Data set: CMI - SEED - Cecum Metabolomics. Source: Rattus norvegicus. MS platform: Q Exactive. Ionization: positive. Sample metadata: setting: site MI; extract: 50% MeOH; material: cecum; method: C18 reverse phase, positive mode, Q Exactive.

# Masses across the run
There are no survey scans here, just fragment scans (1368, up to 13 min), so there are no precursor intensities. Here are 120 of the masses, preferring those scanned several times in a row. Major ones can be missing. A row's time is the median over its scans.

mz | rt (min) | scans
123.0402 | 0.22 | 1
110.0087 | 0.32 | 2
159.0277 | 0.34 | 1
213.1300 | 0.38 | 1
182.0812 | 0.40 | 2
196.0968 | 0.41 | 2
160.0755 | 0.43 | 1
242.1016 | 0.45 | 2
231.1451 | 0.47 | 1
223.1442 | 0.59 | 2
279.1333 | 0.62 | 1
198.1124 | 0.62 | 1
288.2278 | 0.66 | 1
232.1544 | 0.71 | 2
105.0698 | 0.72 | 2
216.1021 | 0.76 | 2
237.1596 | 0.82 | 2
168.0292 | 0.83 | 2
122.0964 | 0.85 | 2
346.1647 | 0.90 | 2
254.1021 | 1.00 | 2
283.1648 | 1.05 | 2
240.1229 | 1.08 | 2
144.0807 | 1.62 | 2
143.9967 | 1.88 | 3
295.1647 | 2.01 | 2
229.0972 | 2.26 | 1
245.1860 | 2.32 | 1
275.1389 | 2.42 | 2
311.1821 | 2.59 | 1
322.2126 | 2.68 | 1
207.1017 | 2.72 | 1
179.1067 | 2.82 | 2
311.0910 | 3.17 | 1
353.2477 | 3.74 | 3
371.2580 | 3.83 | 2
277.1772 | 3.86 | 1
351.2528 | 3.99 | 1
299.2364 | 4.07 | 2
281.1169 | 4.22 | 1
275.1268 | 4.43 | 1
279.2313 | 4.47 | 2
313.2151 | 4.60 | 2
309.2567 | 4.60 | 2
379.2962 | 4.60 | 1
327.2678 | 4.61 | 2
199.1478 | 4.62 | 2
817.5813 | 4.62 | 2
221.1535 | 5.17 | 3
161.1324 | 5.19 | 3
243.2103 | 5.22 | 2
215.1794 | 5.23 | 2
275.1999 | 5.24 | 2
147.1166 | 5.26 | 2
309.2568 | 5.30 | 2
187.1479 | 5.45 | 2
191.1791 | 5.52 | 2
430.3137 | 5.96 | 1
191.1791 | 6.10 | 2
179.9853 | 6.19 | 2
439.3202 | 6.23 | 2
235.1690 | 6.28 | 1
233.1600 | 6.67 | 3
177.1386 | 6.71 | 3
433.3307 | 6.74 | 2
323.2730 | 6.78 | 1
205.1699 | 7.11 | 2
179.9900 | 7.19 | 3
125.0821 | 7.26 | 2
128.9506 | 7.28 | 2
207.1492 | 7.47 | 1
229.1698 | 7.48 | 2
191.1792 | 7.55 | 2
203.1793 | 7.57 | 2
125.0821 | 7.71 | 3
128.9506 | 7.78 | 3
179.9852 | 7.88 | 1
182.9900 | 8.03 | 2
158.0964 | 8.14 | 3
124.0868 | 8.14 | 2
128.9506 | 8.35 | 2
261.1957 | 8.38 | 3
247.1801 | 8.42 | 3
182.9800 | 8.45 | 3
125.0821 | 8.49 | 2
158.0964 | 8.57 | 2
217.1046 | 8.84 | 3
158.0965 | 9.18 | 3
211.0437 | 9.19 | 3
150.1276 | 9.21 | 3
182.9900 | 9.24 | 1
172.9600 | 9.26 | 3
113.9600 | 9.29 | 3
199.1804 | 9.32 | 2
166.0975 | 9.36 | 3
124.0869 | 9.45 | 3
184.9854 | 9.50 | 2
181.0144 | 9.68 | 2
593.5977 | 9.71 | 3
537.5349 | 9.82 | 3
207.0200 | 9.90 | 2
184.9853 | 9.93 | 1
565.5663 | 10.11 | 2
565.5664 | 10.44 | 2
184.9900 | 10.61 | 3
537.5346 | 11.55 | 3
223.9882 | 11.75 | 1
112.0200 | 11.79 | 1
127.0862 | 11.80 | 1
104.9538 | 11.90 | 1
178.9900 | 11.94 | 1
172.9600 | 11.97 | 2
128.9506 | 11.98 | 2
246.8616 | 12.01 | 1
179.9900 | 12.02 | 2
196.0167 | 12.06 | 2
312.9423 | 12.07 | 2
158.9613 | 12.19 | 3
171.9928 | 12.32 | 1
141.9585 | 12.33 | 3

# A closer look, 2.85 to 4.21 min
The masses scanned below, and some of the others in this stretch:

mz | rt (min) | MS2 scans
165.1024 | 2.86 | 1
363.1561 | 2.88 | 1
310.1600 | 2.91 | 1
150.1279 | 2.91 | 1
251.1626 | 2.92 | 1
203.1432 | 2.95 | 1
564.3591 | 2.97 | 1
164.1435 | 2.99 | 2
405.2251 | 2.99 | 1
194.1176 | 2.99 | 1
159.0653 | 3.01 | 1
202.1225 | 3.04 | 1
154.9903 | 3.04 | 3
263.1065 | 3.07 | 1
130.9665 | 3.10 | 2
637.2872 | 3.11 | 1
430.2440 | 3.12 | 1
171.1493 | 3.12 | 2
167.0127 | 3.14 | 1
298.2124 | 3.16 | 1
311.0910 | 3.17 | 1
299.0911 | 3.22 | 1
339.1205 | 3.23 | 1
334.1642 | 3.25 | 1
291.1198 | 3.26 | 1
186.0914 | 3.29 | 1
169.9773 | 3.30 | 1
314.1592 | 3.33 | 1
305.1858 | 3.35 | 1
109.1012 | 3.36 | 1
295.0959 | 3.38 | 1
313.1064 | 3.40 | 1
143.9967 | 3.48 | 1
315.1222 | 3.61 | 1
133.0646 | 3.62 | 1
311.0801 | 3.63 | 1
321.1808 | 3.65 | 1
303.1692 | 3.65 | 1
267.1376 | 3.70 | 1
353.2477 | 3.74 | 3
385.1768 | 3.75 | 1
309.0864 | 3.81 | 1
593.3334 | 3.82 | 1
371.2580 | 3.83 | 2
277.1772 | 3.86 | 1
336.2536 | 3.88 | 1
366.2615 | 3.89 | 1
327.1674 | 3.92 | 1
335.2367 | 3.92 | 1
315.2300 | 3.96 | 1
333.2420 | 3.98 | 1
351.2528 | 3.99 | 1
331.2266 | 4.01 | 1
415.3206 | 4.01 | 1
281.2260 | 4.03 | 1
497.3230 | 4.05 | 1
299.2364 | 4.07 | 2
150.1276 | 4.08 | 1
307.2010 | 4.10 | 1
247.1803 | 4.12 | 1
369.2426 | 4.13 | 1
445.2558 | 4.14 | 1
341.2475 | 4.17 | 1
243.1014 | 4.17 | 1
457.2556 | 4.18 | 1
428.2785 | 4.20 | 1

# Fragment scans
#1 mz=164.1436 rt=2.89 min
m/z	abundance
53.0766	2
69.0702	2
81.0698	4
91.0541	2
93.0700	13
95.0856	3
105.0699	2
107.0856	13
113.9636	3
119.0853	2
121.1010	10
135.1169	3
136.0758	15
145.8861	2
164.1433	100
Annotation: The ion is C11H18N+. Estimated probability 0.96.
Peak assignments: 164.1433 = precursor | 135.1169 = C10H15+ | 121.1010 = C9H13+ | 119.0853 = C9H11+ | 107.0856 = C8H11+ | 105.0699 = C8H9+ | 95.0856 = C7H11+ | 93.0700 = C7H9+ | 91.0541 = C7H7+ | 81.0698 = C6H9+ | 69.0702 = C5H9+

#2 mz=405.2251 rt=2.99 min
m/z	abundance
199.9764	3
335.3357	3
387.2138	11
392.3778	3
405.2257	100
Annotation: Best ion formula, uncertain: C21H34NaO6+. Estimated probability 0.50.
Possible structures for C21H34O6 [M+Na]+ (probability): 27% Stemphyloxin I, CCC(CO)C1C(C)(O)C(=O)C2CC(C)(O)CC(C)C2C1(C)C(=O)C=CO | 73% other
Peak assignments: 405.2257 = precursor | 387.2138 = C21H32NaO5+

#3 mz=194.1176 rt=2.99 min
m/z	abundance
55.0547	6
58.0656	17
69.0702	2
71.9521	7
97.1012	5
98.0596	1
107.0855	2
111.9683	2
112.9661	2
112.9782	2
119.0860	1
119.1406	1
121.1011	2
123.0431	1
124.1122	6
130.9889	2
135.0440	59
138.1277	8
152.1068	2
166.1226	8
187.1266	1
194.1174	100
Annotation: Tentatively (4-carboxyphenyl)methyl-trimethylazanium, C[N+](C)(C)Cc1ccc(C(=O)O)cc1 (C11H16NO2, [M]+). Estimated probability 0.52.
Possible structures for C11H16NO2 [M]+ (probability): 52% (4-carboxyphenyl)methyl-trimethylazanium, C[N+](C)(C)Cc1ccc(C(=O)O)cc1 | 6% (3-carboxyphenyl)methyl-trimethylazanium, C[N+](C)(C)Cc1cccc(C(=O)O)c1 | 42% other
Peak assignments: 194.1174 = precursor | 166.1226 = C10H16NO+ | 152.1068 = C9H14NO+ | 138.1277 = C9H16N+ | 135.0440 = C8H7O2+ | 124.1122 = C8H14N+ | 97.1012 = C7H13+ | 58.0656 = C3H8N+ | 55.0547 = C4H7+

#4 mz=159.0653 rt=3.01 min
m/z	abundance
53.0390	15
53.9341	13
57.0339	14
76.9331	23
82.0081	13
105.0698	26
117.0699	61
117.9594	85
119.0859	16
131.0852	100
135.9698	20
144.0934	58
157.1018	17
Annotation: Reads as inorganic or metal-containing ion. This scan alone may not settle the call. Estimated probability 0.76.

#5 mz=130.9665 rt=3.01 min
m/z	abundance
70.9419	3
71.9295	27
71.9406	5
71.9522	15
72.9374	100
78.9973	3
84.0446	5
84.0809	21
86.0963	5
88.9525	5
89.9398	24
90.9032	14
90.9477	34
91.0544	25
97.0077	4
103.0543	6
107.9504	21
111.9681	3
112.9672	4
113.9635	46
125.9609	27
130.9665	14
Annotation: Reads as inorganic or metal-containing ion. Estimated probability 0.80.

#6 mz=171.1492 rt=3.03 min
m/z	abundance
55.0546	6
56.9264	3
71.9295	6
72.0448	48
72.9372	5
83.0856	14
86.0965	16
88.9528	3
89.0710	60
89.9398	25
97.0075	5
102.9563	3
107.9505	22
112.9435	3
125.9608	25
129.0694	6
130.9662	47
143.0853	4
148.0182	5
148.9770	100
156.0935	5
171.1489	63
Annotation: Best ion formula, uncertain: C9H19N2O+.

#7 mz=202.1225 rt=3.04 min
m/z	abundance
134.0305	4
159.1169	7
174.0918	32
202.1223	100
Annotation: Ion C13H16NO+, likely [M+H]+ of C13H15NO; structure open. Estimated probability 0.90.
Possible structures for C13H15NO [M+H]+ (probability): 24% 6-ethoxy-2,4-dimethylquinoline, CCOc1ccc2nc(C)cc(C)c2c1 | 12% 2-ethoxy-4,8-dimethylquinoline, CCOc1cc(C)c2cccc(C)c2n1 | 8% 3-ethoxy-1,8-dimethylisoquinoline, CCOc1cc2cccc(C)c2c(C)n1 | 56% other
Peak assignments: 202.1223 = precursor | 174.0918 = C11H12NO+ | 159.1169 = C12H15+

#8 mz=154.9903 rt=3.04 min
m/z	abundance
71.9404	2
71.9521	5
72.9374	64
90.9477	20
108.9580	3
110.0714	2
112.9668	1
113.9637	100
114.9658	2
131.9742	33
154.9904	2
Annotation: Reads as inorganic or metal-containing ion. Estimated probability 0.80.

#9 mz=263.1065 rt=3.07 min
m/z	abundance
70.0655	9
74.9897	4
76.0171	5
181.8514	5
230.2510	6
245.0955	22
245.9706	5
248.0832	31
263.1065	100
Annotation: Neutral losses: H2O to 245.0955. Fragments with one fitting formula: 70.0655 C4H8N+. Possible markers: 70.0655 (proline immonium). Tentative formulas, best first: C10H19N2O4S+, score 0.12.

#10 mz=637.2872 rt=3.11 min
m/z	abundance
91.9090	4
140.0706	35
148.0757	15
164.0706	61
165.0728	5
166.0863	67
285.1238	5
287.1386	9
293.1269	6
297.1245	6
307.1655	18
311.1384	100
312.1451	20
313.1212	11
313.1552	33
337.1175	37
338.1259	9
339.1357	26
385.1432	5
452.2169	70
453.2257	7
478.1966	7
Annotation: Ion C33H41N4O9+, likely [M+H]+ of C33H40N4O9; structure open. Estimated probability 0.90.
Possible structures for C33H40N4O9 [M+H]+ (probability): 6% CC1=C(CCC(=O)O)C(=Cc2[nH]c(CC3NC(=O)C(C(O)CO)=C3C)c(C)c2CCC(=O)O)N=C1C=C1NC(=O)C(C)=C1CCO (in silico) | 4% Cc1c(C=O)[nH]c(Cc2[nH]c3c(c2C)C(=O)C(C(=O)O)C3c2[nH]c(CC3NC(=O)C(CO)C3C)c(C)c2CCC(=O)O)c1CCO (in silico) | 90% other
Peak assignments: 478.1966 = C26H28N3O6+ | 452.2169 = C25H30N3O5+ | 385.1432 = C25H21O4+ | 339.1357 = C22H17N3O+• | 337.1175 = C19H17N2O4+ | 313.1552 = C18H21N2O3+ | 312.1451 = C15H22NO6+ | 311.1384 = C18H19N2O3+ | 307.1655 = C16H23N2O4+ | 287.1386 = C16H19N2O3+ | 285.1238 = C16H17N2O3+ | 166.0863 = C9H12NO2+ | 164.0706 = C9H10NO2+ | 148.0757 = C9H10NO+ | 140.0706 = C7H10NO2+

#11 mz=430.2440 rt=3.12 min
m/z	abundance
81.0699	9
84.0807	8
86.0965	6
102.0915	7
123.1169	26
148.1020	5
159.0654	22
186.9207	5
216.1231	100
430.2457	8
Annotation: [M+H]+ of C21H35NO8, probably COC(=O)CCC(=O)OCCN1C(C)(C)CC(OC(=O)CCC(=O)OC)CC1(C)C. Estimated probability 0.76.
Possible structures for C21H35NO8 [M+H]+ (probability): 76% COC(=O)CCC(=O)OCCN1C(C)(C)CC(OC(=O)CCC(=O)OC)CC1(C)C | 24% other
Peak assignments: 430.2457 = precursor | 216.1231 = C10H18NO4+ | 159.0654 = C7H11O4+ (*CCOC(=O)CCC(=O)OC) | 123.1169 = C9H15+ | 102.0915 = C5H12NO+ | 86.0965 = C5H12N+ | 84.0807 = C5H10N+ tetrahydropyridinium (piperidine type) | 81.0699 = C6H9+

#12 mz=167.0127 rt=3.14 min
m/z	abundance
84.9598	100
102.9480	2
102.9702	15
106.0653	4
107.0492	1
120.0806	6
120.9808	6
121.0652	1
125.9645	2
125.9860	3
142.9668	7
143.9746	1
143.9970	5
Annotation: Reads as inorganic or metal-containing ion. Estimated probability 0.80.

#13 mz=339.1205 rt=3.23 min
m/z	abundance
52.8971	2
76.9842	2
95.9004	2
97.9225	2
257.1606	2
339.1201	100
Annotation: The ion is C18H20NaO5+. Another ion of the same compound would help confirm this.

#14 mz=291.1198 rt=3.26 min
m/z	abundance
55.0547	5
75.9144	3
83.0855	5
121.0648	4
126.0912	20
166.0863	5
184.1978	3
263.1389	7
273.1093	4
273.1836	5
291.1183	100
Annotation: Neutral losses: H2O to 273.1093. Fragments with one fitting formula: 126.0912 C7H12NO+, 121.0648 C8H9O+, 83.0855 C6H11+, 55.0547 C4H7+.

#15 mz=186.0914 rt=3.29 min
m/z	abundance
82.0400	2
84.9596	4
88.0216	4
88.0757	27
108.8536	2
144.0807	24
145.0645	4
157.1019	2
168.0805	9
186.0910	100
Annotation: The ion is C12H12NO+. Estimated probability 1.00.
Peak assignments: 186.0910 = precursor | 168.0805 = C12H10N+ | 145.0645 = C10H9O+ | 144.0807 = C10H10N+

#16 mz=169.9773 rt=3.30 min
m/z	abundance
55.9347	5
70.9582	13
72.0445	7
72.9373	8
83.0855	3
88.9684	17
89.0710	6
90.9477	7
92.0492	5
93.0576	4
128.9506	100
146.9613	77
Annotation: Reads as inorganic or metal-containing ion. Estimated probability 0.80.

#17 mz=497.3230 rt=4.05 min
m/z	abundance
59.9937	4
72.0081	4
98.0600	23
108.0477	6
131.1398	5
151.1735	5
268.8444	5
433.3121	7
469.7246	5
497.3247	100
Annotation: Fragments with one fitting formula: 98.0600 C5H8NO+, 72.0081 C2H2NO2+.

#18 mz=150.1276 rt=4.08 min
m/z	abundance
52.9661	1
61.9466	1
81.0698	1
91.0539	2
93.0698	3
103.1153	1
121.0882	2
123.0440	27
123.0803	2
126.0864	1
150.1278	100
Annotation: The ion is C10H16N+.

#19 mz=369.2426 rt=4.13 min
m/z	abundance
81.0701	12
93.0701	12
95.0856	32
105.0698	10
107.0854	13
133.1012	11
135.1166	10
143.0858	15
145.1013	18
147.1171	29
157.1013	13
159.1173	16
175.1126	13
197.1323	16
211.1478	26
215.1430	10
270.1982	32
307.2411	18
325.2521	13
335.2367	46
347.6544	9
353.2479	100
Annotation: Best ion formula, uncertain: C24H33O3+. This scan alone may not settle the call. Estimated probability 0.80.
Peak assignments: 325.2521 = C23H33O+ | 307.2411 = C23H31+ | 270.1982 = C19H26O+• | 215.1430 = C15H19O+ | 211.1478 = C16H19+ | 197.1323 = C15H17+ | 175.1126 = C12H15O+ | 159.1173 = C12H15+ | 157.1013 = C12H13+ | 147.1171 = C11H15+ | 145.1013 = C11H13+ | 143.0858 = C11H11+ | 135.1166 = C10H15+ | 133.1012 = C10H13+ | 107.0854 = C8H11+ | 105.0698 = C8H9+ | 95.0856 = C7H11+ | 93.0701 = C7H9+ | 81.0701 = C6H9+

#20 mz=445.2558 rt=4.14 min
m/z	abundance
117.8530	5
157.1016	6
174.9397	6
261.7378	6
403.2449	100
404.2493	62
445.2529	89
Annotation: Neutral losses: C2H2O to 403.2449. Fragments with one fitting formula: 157.1016 C12H13+.

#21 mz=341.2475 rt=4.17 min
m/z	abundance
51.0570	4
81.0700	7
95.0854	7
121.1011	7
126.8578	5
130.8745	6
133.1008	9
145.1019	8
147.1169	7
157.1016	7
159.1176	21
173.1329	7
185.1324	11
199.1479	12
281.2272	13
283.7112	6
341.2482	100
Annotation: Tentatively Nor-3k, 7a-COOH, CC(CC(=O)O)C1CCC2C3C(O)CC4CC(=O)CCC4(C)C3CCC12C (C23H36O4, [M+H-2H2O]+). This scan alone may not settle the call. Estimated probability 0.58.
Possible structures (probability): 58% Nor-3k, 7a-COOH, CC(CC(=O)O)C1CCC2C3C(O)CC4CC(=O)CCC4(C)C3CCC12C as [M+H-2H2O]+ | 3% CC(CC(=O)O)C1CCC2C3C=CC4CC(O)CCC4(C)C3CC(O)C12C as [M+H-2H2O]+ | 3% C#CC1(OC(C)=O)CCC2C3CCC4CC=CCC4(C)C3CCC21C as [M+H]+ | 36% other
Peak assignments: 341.2482 = precursor | 281.2272 = C21H29+ | 199.1479 = C15H19+ | 185.1324 = C14H17+ | 173.1329 = C13H17+ | 159.1176 = C12H15+ | 157.1016 = C12H13+ | 147.1169 = C11H15+ | 145.1019 = C11H13+ | 133.1008 = C10H13+ | 121.1011 = C9H13+ | 95.0854 = C7H11+ | 81.0700 = C6H9+

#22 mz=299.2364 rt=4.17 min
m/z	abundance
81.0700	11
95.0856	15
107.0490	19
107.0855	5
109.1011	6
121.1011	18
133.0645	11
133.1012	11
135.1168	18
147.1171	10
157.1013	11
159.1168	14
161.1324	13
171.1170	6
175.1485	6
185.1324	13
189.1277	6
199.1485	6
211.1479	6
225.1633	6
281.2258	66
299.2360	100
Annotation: The ion is C21H31O+. Estimated probability 1.00. Class: Steroids and steroid derivatives.
Peak assignments: 299.2360 = precursor | 281.2258 = C21H29+ | 225.1633 = C17H21+ | 211.1479 = C16H19+ | 199.1485 = C15H19+ | 189.1277 = C13H17O+ | 185.1324 = C14H17+ | 175.1485 = C13H19+ | 171.1170 = C13H15+ | 161.1324 = C12H17+ | 159.1168 = C12H15+ | 157.1013 = C12H13+ | 147.1171 = C11H15+ | 135.1168 = C10H15+ | 133.1012 = C10H13+ | 133.0645 = C9H9O+ | 121.1011 = C9H13+ | 109.1011 = C8H13+ | 107.0855 = C8H11+ | 107.0490 = C7H7O+ | 95.0856 = C7H11+ | 81.0700 = C6H9+

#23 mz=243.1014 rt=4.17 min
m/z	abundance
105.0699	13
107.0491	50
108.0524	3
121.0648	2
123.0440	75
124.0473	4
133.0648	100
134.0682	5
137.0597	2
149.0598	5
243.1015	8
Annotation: Level 2: Equol | C15H14O3 | [M+H]+ | Oc1ccc(C2COc3cc(O)ccc3C2)cc1.
Peak assignments: 243.1015 = precursor | 149.0598 = C9H9O2+ (*C1COc2cc(O)ccc2C1) | 137.0597 = C8H9O2+ | 133.0648 = C9H9O+ | 123.0440 = C7H7O2+ | 121.0648 = C8H9O+ | 107.0491 = C7H7O+ hydroxybenzyl | 105.0699 = C8H9+

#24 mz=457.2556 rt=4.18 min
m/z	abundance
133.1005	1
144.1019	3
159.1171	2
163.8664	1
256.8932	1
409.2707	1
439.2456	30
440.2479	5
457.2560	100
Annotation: Ion C25H38NaO6+, likely [M+Na]+ of C25H38O6; structure open. Estimated probability 0.95.
Peak assignments: 457.2560 = precursor | 439.2456 = C25H36NaO5+ | 159.1171 = C12H15+

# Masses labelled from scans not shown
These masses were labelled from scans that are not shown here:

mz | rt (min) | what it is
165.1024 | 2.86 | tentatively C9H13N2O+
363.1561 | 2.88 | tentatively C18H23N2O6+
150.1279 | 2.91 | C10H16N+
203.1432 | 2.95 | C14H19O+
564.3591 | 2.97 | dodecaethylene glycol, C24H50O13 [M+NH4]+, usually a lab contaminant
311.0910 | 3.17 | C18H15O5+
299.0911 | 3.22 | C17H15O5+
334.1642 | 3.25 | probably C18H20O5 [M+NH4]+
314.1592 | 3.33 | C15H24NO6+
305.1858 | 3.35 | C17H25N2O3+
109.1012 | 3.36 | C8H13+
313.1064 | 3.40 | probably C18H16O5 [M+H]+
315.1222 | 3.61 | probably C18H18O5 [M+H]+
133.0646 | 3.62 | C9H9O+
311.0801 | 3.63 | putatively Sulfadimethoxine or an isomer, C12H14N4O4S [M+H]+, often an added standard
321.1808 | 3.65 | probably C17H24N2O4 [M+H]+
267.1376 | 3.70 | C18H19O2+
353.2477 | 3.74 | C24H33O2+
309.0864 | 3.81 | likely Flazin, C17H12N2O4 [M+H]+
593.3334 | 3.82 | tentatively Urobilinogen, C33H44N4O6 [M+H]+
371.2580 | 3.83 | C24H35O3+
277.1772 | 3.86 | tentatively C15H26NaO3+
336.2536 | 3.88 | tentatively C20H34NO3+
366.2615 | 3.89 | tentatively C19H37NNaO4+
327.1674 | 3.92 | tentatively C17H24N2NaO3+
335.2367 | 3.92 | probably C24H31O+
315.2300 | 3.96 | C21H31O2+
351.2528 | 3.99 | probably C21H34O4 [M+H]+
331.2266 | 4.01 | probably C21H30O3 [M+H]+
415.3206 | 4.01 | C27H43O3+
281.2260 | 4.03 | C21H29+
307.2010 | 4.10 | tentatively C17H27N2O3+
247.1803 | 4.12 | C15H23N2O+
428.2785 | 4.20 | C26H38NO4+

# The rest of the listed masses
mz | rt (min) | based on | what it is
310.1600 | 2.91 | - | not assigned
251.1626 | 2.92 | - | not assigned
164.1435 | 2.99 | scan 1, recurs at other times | C11H18N+ (perhaps background, or a peak's tail)
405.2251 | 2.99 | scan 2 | tentatively C21H34NaO6+
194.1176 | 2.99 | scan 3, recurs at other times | tentatively (4-carboxyphenyl)methyl-trimethylazanium, C11H16NO2 [M]+, usually a lab contaminant (perhaps background, or a peak's tail)
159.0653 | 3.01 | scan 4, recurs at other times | probably an inorganic or metal-containing ion (perhaps background, or a peak's tail)
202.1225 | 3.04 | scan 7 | probably C13H15NO [M+H]+
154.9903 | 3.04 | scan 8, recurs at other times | probably an inorganic or metal-containing ion (perhaps background, or a peak's tail)
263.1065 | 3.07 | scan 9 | not assigned
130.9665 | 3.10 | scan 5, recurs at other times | probably an inorganic or metal-containing ion (perhaps background, or a peak's tail)
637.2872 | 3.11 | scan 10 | probably C33H40N4O9 [M+H]+
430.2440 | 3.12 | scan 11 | likely COC(=O)CCC(=O)OCCN1C(C)(C)CC(OC(=O)CCC(=O)OC)CC1(C)C, C21H35NO8 [M+H]+, usually a lab contaminant
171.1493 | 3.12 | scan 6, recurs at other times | tentatively C9H19N2O+ (perhaps background, or a peak's tail)
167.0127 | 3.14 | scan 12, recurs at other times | probably an inorganic or metal-containing ion (perhaps background, or a peak's tail)
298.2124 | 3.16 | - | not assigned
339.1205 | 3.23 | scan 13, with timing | probably [M+Na]+ of the molecule that gives 334.1642 (C18H20O5)
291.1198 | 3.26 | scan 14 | not assigned
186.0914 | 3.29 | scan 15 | C12H12NO+
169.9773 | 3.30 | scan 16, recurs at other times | probably an inorganic or metal-containing ion (perhaps background, or a peak's tail)
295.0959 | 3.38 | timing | probably [M+H-H2O]+ of the molecule that gives 313.1064 (C18H16O5)
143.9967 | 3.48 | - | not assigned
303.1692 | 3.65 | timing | probably [M+H-H2O]+ of the molecule that gives 321.1808 (C17H24N2O4)
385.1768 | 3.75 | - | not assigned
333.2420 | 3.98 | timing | probably [M+H-H2O]+ of the molecule that gives 351.2528 (C21H34O4)
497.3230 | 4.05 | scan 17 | not assigned
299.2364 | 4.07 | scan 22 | C21H31O+
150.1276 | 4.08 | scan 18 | probably C10H16N+
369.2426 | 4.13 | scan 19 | tentatively C24H33O3+
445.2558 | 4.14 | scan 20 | not assigned
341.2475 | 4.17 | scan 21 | tentatively Nor-3k, 7a-COOH, C23H36O4 [M+H-2H2O]+
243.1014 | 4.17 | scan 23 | putatively Equol, C15H14O3 [M+H]+
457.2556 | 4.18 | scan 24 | probably C25H38O6 [M+Na]+

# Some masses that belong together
- At 3.25 min, 2 masses probably come from one molecule, C18H20O5: 334.1642 [M+NH4]+ and 339.1205 [M+Na]+.
- At 3.40 min, 2 masses probably come from one molecule, C18H16O5: 313.1064 [M+H]+ and 295.0959 [M+H-H2O]+.
- At 3.65 min, 2 masses probably come from one molecule, C17H24N2O4: 321.1808 [M+H]+ and 303.1692 [M+H-H2O]+.
- At 3.99 min, 2 masses probably come from one molecule, C21H34O4: 351.2528 [M+H]+ and 333.2420 [M+H-H2O]+.